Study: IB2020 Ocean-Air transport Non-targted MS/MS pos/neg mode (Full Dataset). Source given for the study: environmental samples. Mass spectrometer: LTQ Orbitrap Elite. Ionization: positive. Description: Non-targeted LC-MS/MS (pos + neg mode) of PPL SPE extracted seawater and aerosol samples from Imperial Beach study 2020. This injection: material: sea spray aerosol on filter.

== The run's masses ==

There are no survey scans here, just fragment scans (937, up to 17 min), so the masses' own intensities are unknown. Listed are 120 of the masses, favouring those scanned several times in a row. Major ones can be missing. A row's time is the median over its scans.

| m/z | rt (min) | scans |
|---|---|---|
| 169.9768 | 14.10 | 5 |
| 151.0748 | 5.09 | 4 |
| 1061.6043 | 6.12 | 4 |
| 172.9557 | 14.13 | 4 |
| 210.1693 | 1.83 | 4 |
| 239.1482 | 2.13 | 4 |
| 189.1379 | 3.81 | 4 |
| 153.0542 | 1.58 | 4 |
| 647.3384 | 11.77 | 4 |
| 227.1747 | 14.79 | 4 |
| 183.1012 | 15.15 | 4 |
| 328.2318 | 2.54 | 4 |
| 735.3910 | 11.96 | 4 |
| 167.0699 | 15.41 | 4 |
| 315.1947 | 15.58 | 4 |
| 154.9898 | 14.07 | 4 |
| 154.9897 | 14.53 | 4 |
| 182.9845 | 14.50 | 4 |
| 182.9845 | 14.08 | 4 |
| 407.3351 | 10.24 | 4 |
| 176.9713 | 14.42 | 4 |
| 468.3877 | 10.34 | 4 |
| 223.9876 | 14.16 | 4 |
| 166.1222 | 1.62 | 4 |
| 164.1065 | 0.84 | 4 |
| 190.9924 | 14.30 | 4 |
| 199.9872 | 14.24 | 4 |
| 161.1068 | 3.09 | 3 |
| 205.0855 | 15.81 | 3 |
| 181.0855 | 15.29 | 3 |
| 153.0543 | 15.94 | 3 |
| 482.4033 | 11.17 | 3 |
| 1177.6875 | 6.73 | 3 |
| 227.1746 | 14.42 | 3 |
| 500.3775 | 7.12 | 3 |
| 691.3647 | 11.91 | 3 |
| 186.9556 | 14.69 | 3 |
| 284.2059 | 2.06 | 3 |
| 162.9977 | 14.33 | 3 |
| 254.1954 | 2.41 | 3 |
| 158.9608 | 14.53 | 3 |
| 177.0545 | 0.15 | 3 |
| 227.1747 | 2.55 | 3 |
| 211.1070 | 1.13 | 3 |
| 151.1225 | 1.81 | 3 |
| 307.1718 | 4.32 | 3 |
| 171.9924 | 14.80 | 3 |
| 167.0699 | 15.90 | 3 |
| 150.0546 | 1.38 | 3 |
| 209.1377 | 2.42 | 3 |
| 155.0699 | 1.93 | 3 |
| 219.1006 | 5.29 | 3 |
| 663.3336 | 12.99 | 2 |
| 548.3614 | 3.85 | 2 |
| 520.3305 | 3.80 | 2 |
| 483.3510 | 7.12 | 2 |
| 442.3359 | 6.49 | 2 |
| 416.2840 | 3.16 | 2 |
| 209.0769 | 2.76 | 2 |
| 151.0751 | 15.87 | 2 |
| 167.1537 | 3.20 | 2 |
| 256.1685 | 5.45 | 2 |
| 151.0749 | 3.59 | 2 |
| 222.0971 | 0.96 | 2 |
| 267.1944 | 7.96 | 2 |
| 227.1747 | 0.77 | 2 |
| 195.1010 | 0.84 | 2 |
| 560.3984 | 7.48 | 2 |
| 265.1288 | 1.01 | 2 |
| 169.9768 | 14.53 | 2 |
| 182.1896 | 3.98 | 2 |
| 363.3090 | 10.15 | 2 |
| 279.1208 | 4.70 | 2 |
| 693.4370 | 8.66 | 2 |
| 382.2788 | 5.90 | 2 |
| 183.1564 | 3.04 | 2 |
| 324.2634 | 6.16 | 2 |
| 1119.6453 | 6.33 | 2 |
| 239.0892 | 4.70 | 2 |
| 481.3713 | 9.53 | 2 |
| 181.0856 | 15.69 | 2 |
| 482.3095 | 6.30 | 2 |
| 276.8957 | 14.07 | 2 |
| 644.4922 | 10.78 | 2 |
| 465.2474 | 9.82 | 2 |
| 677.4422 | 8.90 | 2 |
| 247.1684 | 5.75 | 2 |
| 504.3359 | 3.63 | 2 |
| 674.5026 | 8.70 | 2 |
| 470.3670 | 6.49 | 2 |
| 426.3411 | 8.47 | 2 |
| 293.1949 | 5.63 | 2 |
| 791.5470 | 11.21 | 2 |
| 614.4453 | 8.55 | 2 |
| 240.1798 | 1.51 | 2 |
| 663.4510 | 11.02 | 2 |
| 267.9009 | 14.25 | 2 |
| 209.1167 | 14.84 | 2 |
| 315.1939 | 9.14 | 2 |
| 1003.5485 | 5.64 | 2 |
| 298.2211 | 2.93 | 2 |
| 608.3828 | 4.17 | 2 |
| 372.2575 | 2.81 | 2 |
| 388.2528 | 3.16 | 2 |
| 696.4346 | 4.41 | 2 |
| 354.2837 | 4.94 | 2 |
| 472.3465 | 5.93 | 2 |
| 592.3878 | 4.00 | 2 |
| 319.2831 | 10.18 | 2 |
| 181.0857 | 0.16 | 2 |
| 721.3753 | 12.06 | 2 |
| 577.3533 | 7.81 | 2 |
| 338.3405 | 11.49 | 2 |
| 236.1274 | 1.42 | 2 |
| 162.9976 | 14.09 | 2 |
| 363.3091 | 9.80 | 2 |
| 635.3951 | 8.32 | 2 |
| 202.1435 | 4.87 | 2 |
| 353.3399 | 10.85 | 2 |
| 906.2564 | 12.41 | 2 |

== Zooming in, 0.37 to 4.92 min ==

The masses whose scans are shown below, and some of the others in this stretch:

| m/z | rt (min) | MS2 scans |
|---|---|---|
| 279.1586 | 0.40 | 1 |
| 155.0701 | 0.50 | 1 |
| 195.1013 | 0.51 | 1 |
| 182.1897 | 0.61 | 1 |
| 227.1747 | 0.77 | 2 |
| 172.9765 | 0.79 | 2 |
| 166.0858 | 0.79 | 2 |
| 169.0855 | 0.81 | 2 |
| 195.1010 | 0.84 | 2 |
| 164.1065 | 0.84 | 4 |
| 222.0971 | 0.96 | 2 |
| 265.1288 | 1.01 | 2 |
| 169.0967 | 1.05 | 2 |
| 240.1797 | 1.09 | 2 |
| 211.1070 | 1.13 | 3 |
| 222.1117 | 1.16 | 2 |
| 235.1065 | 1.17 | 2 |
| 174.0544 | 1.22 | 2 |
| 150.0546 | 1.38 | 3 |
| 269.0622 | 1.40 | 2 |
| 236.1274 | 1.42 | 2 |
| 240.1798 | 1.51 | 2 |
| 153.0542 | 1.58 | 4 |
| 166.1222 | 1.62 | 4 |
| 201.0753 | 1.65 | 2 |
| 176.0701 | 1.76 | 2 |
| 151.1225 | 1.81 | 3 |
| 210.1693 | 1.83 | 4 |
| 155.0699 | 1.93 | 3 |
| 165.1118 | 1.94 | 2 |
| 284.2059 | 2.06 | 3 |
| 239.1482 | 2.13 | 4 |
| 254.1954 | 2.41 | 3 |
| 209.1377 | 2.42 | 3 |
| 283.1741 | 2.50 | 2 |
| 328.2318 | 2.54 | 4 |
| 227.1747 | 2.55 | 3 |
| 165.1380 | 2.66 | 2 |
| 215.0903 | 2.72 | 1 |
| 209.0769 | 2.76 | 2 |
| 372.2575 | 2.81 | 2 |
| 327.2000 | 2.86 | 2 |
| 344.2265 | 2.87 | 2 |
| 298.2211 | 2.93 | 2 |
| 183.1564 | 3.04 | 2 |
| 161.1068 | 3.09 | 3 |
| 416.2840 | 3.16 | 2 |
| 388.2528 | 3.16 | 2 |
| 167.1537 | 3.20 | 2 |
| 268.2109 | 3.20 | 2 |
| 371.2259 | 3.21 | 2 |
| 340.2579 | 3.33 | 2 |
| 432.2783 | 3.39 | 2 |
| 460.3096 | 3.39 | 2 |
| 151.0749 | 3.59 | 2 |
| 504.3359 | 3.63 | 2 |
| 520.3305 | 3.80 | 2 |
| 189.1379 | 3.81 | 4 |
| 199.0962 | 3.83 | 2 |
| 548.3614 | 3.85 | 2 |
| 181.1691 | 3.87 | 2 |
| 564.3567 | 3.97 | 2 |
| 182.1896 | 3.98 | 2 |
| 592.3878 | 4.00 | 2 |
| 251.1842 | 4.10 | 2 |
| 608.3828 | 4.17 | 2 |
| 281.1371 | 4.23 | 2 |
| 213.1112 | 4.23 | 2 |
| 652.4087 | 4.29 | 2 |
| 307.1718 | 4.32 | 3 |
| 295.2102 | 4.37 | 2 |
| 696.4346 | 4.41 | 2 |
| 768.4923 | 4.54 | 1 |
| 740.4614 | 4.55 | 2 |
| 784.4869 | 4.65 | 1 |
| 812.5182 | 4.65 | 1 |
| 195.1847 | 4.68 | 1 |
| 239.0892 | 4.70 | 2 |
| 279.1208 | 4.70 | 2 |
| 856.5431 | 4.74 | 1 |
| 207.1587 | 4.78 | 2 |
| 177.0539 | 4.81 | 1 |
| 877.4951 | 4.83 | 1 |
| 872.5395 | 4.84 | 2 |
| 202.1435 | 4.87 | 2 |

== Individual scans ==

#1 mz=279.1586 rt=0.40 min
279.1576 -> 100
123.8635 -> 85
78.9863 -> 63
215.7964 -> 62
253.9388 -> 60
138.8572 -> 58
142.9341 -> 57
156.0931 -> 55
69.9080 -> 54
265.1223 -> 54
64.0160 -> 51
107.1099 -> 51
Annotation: The ion is C16H23O4+. A better scan would help confirm this.

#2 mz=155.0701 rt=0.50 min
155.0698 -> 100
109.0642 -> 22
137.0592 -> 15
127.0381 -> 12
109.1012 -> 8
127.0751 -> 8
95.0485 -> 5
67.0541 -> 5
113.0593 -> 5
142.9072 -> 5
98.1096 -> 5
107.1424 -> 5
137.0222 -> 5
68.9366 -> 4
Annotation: Ion C8H11O3+, likely [M+H]+ of C8H10O3; structure open.
Peak assignments:
  67.0541 C5H7+ (C3H4O3 lost)
  95.0485 C6H7O+ (C2H4O2 lost)
  109.0642 C7H9O+ (CH2O2 lost)
  113.0593 C6H9O2+ (C2H2O lost)
  127.0381 C6H7O3+ (C2H4 lost)
  127.0751 C7H11O2+ (CO lost)
  137.0592 C8H9O2+ (H2O lost)
  155.0698 precursor

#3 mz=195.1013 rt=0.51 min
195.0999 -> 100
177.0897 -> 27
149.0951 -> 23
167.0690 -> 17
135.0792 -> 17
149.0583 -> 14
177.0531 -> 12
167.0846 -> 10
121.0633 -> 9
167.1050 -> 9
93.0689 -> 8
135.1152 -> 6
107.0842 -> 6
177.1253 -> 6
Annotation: Ion C11H15O3+, likely [M+H]+ of C11H14O3; structure open. A better scan would help confirm this.
Peak assignments:
  93.0689 C7H9+ (C4H6O3 lost)
  107.0842 C8H11+ (C3H4O3 lost)
  121.0633 C8H9O+ (C3H6O2 lost)
  135.0792 C9H11O+ (C2H4O2 lost)
  149.0583 C9H9O2+ (C2H6O lost)
  149.0951 C10H13O+ (CH2O2 lost)
  167.0690 C9H11O3+ (C2H4 lost)
  167.1050 C10H15O2+ (CO lost)
  177.0897 C11H13O2+ (H2O lost)
  195.0999 precursor

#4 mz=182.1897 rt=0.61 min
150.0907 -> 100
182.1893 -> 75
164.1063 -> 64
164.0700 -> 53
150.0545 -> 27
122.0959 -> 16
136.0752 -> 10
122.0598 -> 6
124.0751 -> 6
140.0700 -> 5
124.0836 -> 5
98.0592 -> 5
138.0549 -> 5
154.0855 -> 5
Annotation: Best ion formula, uncertain: C12H24N+. A better scan would help confirm this.

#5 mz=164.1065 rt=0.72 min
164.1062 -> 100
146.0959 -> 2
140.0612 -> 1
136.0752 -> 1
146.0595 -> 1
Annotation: Ion C10H14NO+, likely [M+H]+ of C10H13NO; structure open.
Peak assignments:
  136.0752 C8H10NO+ (C2H4 lost)
  146.0959 C10H12N+ (H2O lost)
  164.1062 precursor

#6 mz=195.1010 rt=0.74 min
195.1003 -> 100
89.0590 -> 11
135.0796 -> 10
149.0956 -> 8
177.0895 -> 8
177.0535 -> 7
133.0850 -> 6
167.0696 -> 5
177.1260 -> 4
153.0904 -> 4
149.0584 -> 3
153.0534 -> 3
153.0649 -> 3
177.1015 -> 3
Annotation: Ion C11H15O3+, likely [M+H]+ of C11H14O3; structure open.
Peak assignments:
  135.0796 C9H11O+ (C2H4O2 lost)
  149.0584 C9H9O2+ (C2H6O lost)
  149.0956 C10H13O+ (CH2O2 lost)
  153.0534 C8H9O3+ (C3H6 lost)
  153.0904 C9H13O2+ (C2H2O lost)
  167.0696 C9H11O3+ (C2H4 lost)
  177.0895 C11H13O2+ (H2O lost)
  195.1003 precursor

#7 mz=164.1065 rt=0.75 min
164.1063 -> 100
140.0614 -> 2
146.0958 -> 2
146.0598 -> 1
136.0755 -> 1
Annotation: Ion C10H14NO+, likely [M+H]+ of C10H13NO; structure open.

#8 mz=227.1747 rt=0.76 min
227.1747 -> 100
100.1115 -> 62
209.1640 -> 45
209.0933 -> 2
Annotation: [M+H]+ of C12H22N2O2; best candidate, uncertain: 1,8-diazacyclotetradecane-2,7-dione, O=C1CCCCC(=O)NCCCCCCN1.
Ranked candidates for C12H22N2O2 [M+H]+:
  1,8-diazacyclotetradecane-2,7-dione, O=C1CCCCC(=O)NCCCCCCN1: 0.63
  other: 0.37
Peak assignments:
  100.1115 C6H14N+ (C6H9NO2 lost)
  209.1640 C12H21N2O+ (H2O lost)
  227.1747 precursor

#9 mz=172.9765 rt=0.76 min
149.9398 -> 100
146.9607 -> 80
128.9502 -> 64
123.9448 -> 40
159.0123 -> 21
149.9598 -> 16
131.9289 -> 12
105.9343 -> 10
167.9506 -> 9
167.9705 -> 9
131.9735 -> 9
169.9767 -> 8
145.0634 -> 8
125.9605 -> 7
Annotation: Likely inorganic or metal-containing ion.

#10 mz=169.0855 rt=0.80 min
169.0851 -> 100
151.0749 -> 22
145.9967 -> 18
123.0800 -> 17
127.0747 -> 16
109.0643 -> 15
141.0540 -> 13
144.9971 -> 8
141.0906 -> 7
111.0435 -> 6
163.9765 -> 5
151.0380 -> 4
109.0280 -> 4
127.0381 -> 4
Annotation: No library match. No formula scored well. Losses from the precursor: H2O to 151.0749, C2H2O to 127.0747, CH2O2 to 123.0800, C2H4O2 to 109.0643. Fragments with one fitting formula: 151.0749 C9H11O2+, 141.0906 C8H13O2+, 141.0540 C7H9O3+, 127.0747 C7H11O2+, 127.0381 C6H7O3+, 123.0800 C8H11O+, 111.0435 C6H7O2+, 109.0643 C7H9O+, 109.0280 C6H5O2+.

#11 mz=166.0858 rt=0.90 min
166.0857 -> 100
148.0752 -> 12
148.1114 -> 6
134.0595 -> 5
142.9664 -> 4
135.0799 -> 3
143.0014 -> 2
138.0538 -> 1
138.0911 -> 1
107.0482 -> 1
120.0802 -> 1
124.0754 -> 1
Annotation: Ion C9H12NO2+, likely [M+H]+ of C9H11NO2; structure open.
Peak assignments:
  107.0482 C7H7O+ (C2H5NO lost)
  120.0802 C8H10N+ (CH2O2 lost)
  124.0754 C7H10NO+ (C2H2O lost)
  134.0595 C8H8NO+ (CH4O lost)
  138.0538 C7H8NO2+ (C2H4 lost)
  138.0911 C8H12NO+ (CO lost)
  148.0752 C9H10NO+ (H2O lost)
  166.0857 precursor

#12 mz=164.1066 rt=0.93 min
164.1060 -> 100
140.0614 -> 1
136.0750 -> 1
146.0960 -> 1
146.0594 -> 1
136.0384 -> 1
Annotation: Ion C10H14NO+, likely [M+H]+ of C10H13NO; structure open.

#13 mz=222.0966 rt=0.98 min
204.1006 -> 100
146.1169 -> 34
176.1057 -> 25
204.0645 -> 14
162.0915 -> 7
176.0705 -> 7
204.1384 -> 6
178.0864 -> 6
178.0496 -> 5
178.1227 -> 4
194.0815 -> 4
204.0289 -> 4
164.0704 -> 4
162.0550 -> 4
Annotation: Best ion formula, uncertain: C8H16NO6+. Another ion of the same compound would help confirm this.

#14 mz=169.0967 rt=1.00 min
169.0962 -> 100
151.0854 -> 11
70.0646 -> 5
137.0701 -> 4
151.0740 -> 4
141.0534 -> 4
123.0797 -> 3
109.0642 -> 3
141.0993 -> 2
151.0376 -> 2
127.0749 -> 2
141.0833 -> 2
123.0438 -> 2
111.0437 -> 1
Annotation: Best ion formula, uncertain: C8H13N2O2+.
Peak assignments:
  70.0646 C4H8N+ (C4H5NO2 lost)
  109.0642 C7H9O+ (CH4N2O lost)
  111.0437 C6H7O2+ (C2H6N2 lost)
  123.0438 C7H7O2+ (CH6N2 lost)
  127.0749 C7H11O2+ (CH2N2 lost)
  137.0701 C7H9N2O+ (CH4O lost)
  151.0854 C8H11N2O+ (H2O lost)
  169.0962 precursor

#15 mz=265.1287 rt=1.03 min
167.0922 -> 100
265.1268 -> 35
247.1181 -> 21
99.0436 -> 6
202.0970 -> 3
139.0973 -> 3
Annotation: Ion C12H17N4O3+, likely [M+H]+ of C12H16N4O3; structure open.
Peak assignments:
  99.0436 C5H7O2+ (C7H10N4O lost)
  167.0922 C7H11N4O+ (C5H6O2 lost)
  247.1181 C12H15N4O2+ (H2O lost)
  265.1268 precursor

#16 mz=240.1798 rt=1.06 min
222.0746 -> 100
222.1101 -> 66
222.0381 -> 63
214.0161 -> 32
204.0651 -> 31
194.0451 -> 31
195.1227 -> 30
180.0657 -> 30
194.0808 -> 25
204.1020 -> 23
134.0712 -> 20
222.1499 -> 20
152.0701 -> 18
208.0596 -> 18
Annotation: The ion is C10H26NO5+. A better scan would help confirm this.

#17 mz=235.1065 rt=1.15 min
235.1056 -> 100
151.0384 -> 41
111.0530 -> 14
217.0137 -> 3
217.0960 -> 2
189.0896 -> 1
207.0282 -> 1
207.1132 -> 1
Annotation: Ion C12H15N2O3+, likely [M+H]+ of C12H14N2O3; structure open. A better scan would help confirm this.
Peak assignments:
  151.0384 C8H7O3+ (C4H8N2 lost)
  217.0960 C12H13N2O2+ (H2O lost)
  235.1056 precursor

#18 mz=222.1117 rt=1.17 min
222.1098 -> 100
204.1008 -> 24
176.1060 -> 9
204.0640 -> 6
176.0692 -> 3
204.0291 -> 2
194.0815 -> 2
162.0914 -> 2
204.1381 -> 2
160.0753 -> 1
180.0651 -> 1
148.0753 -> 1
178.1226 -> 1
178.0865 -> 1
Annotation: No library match. Ranked ion formulas (unconfirmed): C12H16NO3+, score 0.94. The first would be C12H15NO3 as [M+H]+. If C12H16NO3+: assigned ions: 204.1008 C12H14NO2+, 180.0651 C9H10NO3+, 178.1226 C11H16NO+, 176.1060 C11H14NO+, 176.0692 C10H10NO2+, 162.0914 C10H12NO+, 160.0753 C10H10NO+, 148.0753 C9H10NO+. Losses from the precursor: H2O to 204.1008, CH2O2 to 176.1060, C2H6O to 176.0692.

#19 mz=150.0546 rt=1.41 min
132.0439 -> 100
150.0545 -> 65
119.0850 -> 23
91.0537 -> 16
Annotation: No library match. Ranked ion formulas (unconfirmed): C8H8NO2+, score 0.89. If C8H8NO2+: fragment formulas: 132.0439 C8H6NO+, 91.0537 C7H7+. Losses from the precursor: H2O to 132.0439.

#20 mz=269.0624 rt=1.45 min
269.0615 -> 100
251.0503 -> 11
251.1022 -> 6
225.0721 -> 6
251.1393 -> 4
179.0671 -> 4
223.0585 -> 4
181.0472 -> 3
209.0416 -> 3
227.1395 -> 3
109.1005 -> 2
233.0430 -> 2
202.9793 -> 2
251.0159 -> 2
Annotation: The ion is C10H14NaO7+. A better scan would help confirm this.

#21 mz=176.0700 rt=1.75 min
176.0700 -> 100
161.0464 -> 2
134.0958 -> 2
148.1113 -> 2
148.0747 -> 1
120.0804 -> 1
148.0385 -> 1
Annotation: The ion is C10H10NO2+.
Peak assignments:
  120.0804 C8H10N+ (C2O2 lost)
  148.0385 C8H6NO2+ (C2H4 lost)
  148.0747 C9H10NO+ (CO lost)
  161.0464 C9H7NO2+•
  176.0700 precursor

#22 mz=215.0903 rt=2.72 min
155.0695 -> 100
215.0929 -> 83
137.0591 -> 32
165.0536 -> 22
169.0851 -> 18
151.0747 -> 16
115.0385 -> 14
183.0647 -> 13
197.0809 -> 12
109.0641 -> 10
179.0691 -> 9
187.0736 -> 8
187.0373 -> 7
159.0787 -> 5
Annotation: Ion C10H15O5+, likely [M+H]+ of C10H14O5; structure open.
Peak assignments:
  109.0641 C7H9O+ (C3H6O4 lost)
  115.0385 C5H7O3+ (C5H8O2 lost)
  137.0591 C8H9O2+ (C2H6O3 lost)
  151.0747 C9H11O2+ (CH2O2 + H2O lost)
  155.0695 C8H11O3+ (C2H4O2 lost)
  165.0536 C9H9O3+
  169.0851 C9H13O3+ (CH2O2 lost)
  179.0691 C10H11O3+ (2 H2O lost)
  183.0647 C9H11O4+ (CH4O lost)
  215.0929 precursor

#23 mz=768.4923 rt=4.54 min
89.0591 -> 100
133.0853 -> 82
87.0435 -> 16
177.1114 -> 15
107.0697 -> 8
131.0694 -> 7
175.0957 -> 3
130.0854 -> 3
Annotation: Ion C34H74NO17+, likely [M+NH4]+ of C34H70O17; structure open. Likely class: Organooxygen compounds.
Ranked candidates for C34H70O17 [M+NH4]+:
  CCC(CO)(COCCOCCOCCOCCOCCOCCOCCO)COCCOCCOCCOCCOCCOCCOCCO (in silico): 0.07
  CCC(COCCOCCOCCOCCO)(COCCOCCOCCOCCOCCO)COCCOCCOCCOCCOCCO (in silico): 0.04
  other: 0.89
Peak assignments:
  87.0435 C4H7O2+
  89.0591 C4H9O2+
  107.0697 C4H11O3+
  131.0694 C6H11O3+
  133.0853 C6H13O3+
  177.1114 C8H17O4+

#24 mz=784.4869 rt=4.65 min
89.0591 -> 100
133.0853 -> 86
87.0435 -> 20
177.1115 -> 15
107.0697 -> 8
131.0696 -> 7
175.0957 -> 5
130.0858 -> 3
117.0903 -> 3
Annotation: Likely HO-PEG17-OH, OCCOCCOCCOCCOCCOCCOCCOCCOCCOCCOCCOCCOCCOCCOCCOCCOCCO (C34H70O18, [M+NH4]+). Likely class: Organooxygen compounds.
Ranked candidates for C34H70O18 [M+NH4]+:
  HO-PEG17-OH, OCCOCCOCCOCCOCCOCCOCCOCCOCCOCCOCCOCCOCCOCCOCCOCCOCCO: 0.87
  other: 0.13
Peak assignments:
  87.0435 C4H7O2+
  89.0591 C4H9O2+ (*CCOCCO)
  107.0697 C4H11O3+ (*OCCOCCO)
  131.0696 C6H11O3+
  133.0853 C6H13O3+ (*CCOCCOCCO)
  175.0957 C8H15O4+
  177.1115 C8H17O4+ (*CCOCCOCCOCCO)

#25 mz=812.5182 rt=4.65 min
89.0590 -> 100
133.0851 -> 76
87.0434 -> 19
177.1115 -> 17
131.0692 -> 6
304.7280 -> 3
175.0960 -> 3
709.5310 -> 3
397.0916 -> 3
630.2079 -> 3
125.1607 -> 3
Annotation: Ion C36H78NO18+, likely [M+NH4]+ of C36H74O18; structure open. Likely class: Organooxygen compounds.
Peak assignments:
  87.0434 C4H7O2+
  89.0590 C4H9O2+
  131.0692 C6H11O3+
  133.0851 C6H13O3+
  177.1115 C8H17O4+

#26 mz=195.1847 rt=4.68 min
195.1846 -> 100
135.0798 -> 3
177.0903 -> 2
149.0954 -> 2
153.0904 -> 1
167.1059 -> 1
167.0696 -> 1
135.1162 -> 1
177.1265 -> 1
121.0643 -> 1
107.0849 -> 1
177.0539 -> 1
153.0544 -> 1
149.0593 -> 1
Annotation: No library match. No formula scored well. Fragments with one fitting formula: 135.1162 C10H15+, 107.0849 C8H11+.

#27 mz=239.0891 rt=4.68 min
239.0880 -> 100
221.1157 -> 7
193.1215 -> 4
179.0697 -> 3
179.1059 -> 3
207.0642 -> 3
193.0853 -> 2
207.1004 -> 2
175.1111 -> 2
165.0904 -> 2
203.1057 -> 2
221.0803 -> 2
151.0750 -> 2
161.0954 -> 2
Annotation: Best ion formula, uncertain: C10H16NaO5+.

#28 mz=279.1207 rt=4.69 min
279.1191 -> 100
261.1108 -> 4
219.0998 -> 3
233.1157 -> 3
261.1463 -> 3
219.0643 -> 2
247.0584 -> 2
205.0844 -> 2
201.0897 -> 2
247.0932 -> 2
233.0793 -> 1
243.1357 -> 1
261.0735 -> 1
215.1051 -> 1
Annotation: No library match. Ranked ion formulas (unconfirmed): C10H20ClN4O3+, score 0.15. Losses from the precursor: H2O to 261.1108, CH2O2 to 233.1157, C2H6O to 233.0793, C2H4O2 to 219.0998.

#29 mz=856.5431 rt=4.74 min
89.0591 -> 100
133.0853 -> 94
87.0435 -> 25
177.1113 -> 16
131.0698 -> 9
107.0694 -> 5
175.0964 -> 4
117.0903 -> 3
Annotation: Best ion formula, uncertain: C38H82NO19+. Likely class: Organooxygen compounds.
Ranked candidates for C38H78O19 [M+NH4]+:
  CCC(CO)(COCCOCCOCCOCCOCCOCCOCCOCCO)COCCOCCOCCOCCOCCOCCOCCOCCO (in silico): 0.08
  OCCOCCOCCOCCOCCOCCOCCOCCOCCCCOCCOCCOCCOCCOCCOCCOCCOCCOCCO: 0.04
  other: 0.88
Peak assignments:
  87.0435 C4H7O2+
  89.0591 C4H9O2+
  107.0694 C4H11O3+
  131.0698 C6H11O3+
  133.0853 C6H13O3+
  175.0964 C8H15O4+
  177.1113 C8H17O4+

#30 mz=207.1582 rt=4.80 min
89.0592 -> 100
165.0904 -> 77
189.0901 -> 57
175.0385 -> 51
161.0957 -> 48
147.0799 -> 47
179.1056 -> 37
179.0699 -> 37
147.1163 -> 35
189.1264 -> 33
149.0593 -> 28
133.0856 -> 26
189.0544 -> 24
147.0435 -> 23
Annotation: The ion is C10H23O4+. A better scan would help confirm this.

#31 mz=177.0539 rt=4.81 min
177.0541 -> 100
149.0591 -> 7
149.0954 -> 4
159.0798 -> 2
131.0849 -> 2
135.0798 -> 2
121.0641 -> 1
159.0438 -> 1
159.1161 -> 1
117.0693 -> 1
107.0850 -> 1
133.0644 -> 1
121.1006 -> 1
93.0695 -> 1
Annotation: Best ion formula, uncertain: C10H9O3+. The call may need more than this one scan.

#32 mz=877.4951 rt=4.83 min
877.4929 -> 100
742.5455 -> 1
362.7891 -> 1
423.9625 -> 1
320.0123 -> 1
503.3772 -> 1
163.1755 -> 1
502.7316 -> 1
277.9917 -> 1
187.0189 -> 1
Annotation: Best ion formula, uncertain: C38H78NaO20+. Another ion of the same compound would help confirm this.

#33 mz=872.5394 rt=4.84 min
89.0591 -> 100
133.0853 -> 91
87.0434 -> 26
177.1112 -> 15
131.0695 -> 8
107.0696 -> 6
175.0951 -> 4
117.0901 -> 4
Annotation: Likely OCCOCCOCCOCCOCCOCCOCCOCCOCCOCCOCCOCCOCCOCCOCCOCCOCCOCCOCCO (C38H78O20, [M+NH4]+). Likely class: Organooxygen compounds.
Ranked candidates for C38H78O20 [M+NH4]+:
  OCCOCCOCCOCCOCCOCCOCCOCCOCCOCCOCCOCCOCCOCCOCCOCCOCCOCCOCCO: 0.73
  other: 0.27
Peak assignments:
  87.0434 C4H7O2+
  89.0591 C4H9O2+ (*CCOCCO)
  107.0696 C4H11O3+ (*OCCOCCO)
  117.0901 C6H13O2+
  131.0695 C6H11O3+
  133.0853 C6H13O3+ (*CCOCCOCCO)
  175.0951 C8H15O4+
  177.1112 C8H17O4+ (*CCOCCOCCOCCO)

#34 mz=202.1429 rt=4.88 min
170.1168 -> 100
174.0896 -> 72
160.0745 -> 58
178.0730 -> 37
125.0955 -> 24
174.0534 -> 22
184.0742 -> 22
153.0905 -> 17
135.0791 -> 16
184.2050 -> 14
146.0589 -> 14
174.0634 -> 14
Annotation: Best ion formula, uncertain: C10H20NO3+.

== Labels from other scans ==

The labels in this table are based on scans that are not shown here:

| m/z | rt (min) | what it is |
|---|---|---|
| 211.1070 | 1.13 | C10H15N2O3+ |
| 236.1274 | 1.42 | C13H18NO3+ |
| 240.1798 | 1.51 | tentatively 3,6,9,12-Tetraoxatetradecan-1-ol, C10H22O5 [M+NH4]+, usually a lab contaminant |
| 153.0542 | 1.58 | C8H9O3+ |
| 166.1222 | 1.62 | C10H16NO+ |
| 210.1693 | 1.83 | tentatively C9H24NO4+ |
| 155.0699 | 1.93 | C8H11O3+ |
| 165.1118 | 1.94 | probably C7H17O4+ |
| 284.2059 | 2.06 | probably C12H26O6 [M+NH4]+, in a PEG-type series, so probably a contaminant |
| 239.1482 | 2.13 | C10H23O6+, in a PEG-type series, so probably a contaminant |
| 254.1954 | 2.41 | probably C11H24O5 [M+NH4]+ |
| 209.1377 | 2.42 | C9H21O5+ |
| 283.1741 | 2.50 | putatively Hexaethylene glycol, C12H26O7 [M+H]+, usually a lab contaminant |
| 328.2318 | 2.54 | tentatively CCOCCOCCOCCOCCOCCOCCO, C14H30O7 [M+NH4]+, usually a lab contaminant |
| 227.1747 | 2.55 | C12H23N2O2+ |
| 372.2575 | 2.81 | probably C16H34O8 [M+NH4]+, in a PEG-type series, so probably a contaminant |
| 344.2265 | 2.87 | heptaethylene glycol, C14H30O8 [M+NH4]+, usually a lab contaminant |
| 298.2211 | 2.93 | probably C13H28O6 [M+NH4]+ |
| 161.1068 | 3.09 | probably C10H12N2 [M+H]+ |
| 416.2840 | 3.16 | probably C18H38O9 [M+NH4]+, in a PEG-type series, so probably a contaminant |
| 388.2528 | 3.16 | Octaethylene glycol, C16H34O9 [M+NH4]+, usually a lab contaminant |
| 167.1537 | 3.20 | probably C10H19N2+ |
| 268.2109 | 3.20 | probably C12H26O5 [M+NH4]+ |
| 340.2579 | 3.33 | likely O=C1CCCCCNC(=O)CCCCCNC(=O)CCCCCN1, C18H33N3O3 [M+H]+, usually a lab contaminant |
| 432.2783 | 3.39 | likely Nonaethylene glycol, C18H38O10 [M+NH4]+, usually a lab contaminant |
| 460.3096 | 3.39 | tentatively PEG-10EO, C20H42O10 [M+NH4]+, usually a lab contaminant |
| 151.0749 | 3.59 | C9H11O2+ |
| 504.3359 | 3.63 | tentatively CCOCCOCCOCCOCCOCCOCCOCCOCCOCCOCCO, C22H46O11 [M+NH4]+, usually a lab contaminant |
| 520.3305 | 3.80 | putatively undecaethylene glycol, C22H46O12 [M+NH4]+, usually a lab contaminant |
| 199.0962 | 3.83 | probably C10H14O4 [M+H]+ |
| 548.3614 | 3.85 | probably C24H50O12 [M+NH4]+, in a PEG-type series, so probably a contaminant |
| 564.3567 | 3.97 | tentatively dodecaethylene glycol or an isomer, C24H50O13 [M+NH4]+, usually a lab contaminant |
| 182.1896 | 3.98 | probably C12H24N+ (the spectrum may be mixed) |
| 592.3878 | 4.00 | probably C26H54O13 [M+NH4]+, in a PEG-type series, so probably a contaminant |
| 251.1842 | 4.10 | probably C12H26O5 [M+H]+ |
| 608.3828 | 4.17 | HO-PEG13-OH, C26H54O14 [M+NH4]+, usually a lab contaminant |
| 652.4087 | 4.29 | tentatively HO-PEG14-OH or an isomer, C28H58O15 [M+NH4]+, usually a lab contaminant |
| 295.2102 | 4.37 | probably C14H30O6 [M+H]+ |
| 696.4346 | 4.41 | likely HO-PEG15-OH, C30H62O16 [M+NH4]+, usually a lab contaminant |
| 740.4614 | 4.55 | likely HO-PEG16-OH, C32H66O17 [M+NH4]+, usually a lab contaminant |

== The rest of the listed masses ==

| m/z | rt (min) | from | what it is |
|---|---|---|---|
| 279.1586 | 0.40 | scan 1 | probably C16H23O4+ |
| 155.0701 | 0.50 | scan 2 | probably C8H10O3 [M+H]+ |
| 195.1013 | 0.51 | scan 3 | probably C11H14O3 [M+H]+ |
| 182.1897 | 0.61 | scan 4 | tentatively C12H24N+ |
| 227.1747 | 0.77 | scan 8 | tentatively 1,8-diazacyclotetradecane-2,7-dione, C12H22N2O2 [M+H]+, usually a lab contaminant |
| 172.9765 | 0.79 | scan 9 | probably an inorganic or metal-containing ion |
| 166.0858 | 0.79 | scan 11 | probably C9H11NO2 [M+H]+ |
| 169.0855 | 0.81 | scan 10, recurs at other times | unknown (perhaps background, or a peak's tail) |
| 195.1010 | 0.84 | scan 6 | probably C11H14O3 [M+H]+ |
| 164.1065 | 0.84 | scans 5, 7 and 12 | probably C10H13NO [M+H]+ |
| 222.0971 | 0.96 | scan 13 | tentatively C8H16NO6+ |
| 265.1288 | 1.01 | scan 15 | probably C12H16N4O3 [M+H]+ |
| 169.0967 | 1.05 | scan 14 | tentatively C8H13N2O2+ |
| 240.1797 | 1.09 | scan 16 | probably C10H26NO5+ |
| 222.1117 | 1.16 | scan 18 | unknown |
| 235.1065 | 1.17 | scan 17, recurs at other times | probably C12H14N2O3 [M+H]+ (perhaps background, or a peak's tail) |
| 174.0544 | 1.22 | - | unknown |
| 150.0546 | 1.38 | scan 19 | unknown |
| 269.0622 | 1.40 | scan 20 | probably C10H14NaO7+ |
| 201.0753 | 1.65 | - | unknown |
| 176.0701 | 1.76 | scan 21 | C10H10NO2+ |
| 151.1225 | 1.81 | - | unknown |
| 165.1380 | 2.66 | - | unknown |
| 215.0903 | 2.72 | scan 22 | probably C10H14O5 [M+H]+ |
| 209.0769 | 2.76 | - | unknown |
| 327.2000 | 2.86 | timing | probably [M+H]+ of the molecule that gives 344.2265 (heptaethylene glycol), usually a lab contaminant |
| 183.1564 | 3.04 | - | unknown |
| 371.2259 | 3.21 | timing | probably [M+H]+ of the molecule that gives 388.2528 (Octaethylene glycol), usually a lab contaminant |
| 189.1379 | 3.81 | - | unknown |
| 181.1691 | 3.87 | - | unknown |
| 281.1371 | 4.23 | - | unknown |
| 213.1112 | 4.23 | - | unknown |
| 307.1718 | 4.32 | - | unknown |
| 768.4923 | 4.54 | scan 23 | probably C34H70O17 [M+NH4]+, in a PEG-type series, so probably a contaminant |
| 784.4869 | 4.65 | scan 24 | likely HO-PEG17-OH, C34H70O18 [M+NH4]+, usually a lab contaminant |
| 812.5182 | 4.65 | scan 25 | probably C36H74O18 [M+NH4]+, in a PEG-type series, so probably a contaminant |
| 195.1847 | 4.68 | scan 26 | unknown |
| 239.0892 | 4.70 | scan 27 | tentatively C10H16NaO5+ |
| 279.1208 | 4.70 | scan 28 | unknown |
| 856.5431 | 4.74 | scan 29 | tentatively C38H82NO19+, in a PEG-type series, so probably a contaminant |
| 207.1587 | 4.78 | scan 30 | probably C10H23O4+ |
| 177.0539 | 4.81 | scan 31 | tentatively C10H9O3+ |
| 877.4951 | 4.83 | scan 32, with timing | probably [M+Na]+ of the molecule that gives 872.5395 (C38H78O20), usually a lab contaminant |
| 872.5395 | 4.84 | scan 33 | likely OCCOCCOCCOCCOCCOCCOCCOCCOCCOCCOCCOCCOCCOCCOCCOCCOCCOCCOCCO, C38H78O20 [M+NH4]+, usually a lab contaminant |
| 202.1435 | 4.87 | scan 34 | tentatively C10H20NO3+ |

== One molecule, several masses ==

- At 2.87 min, 2 masses probably come from one molecule, heptaethylene glycol (C14H30O8), usually a lab contaminant: 344.2265 [M+NH4]+ and 327.2000 [M+H]+.
- At 3.16 min, 2 masses probably come from one molecule, Octaethylene glycol (C16H34O9), usually a lab contaminant: 388.2528 [M+NH4]+ and 371.2259 [M+H]+.
- At 4.84 min, 2 masses probably come from one molecule, likely OCCOCCOCCOCCOCCOCCOCCOCCOCCOCCOCCOCCOCCOCCOCCOCCOCCOCCOCCO (C38H78O20), usually a lab contaminant: 872.5395 [M+NH4]+ and 877.4951 [M+Na]+.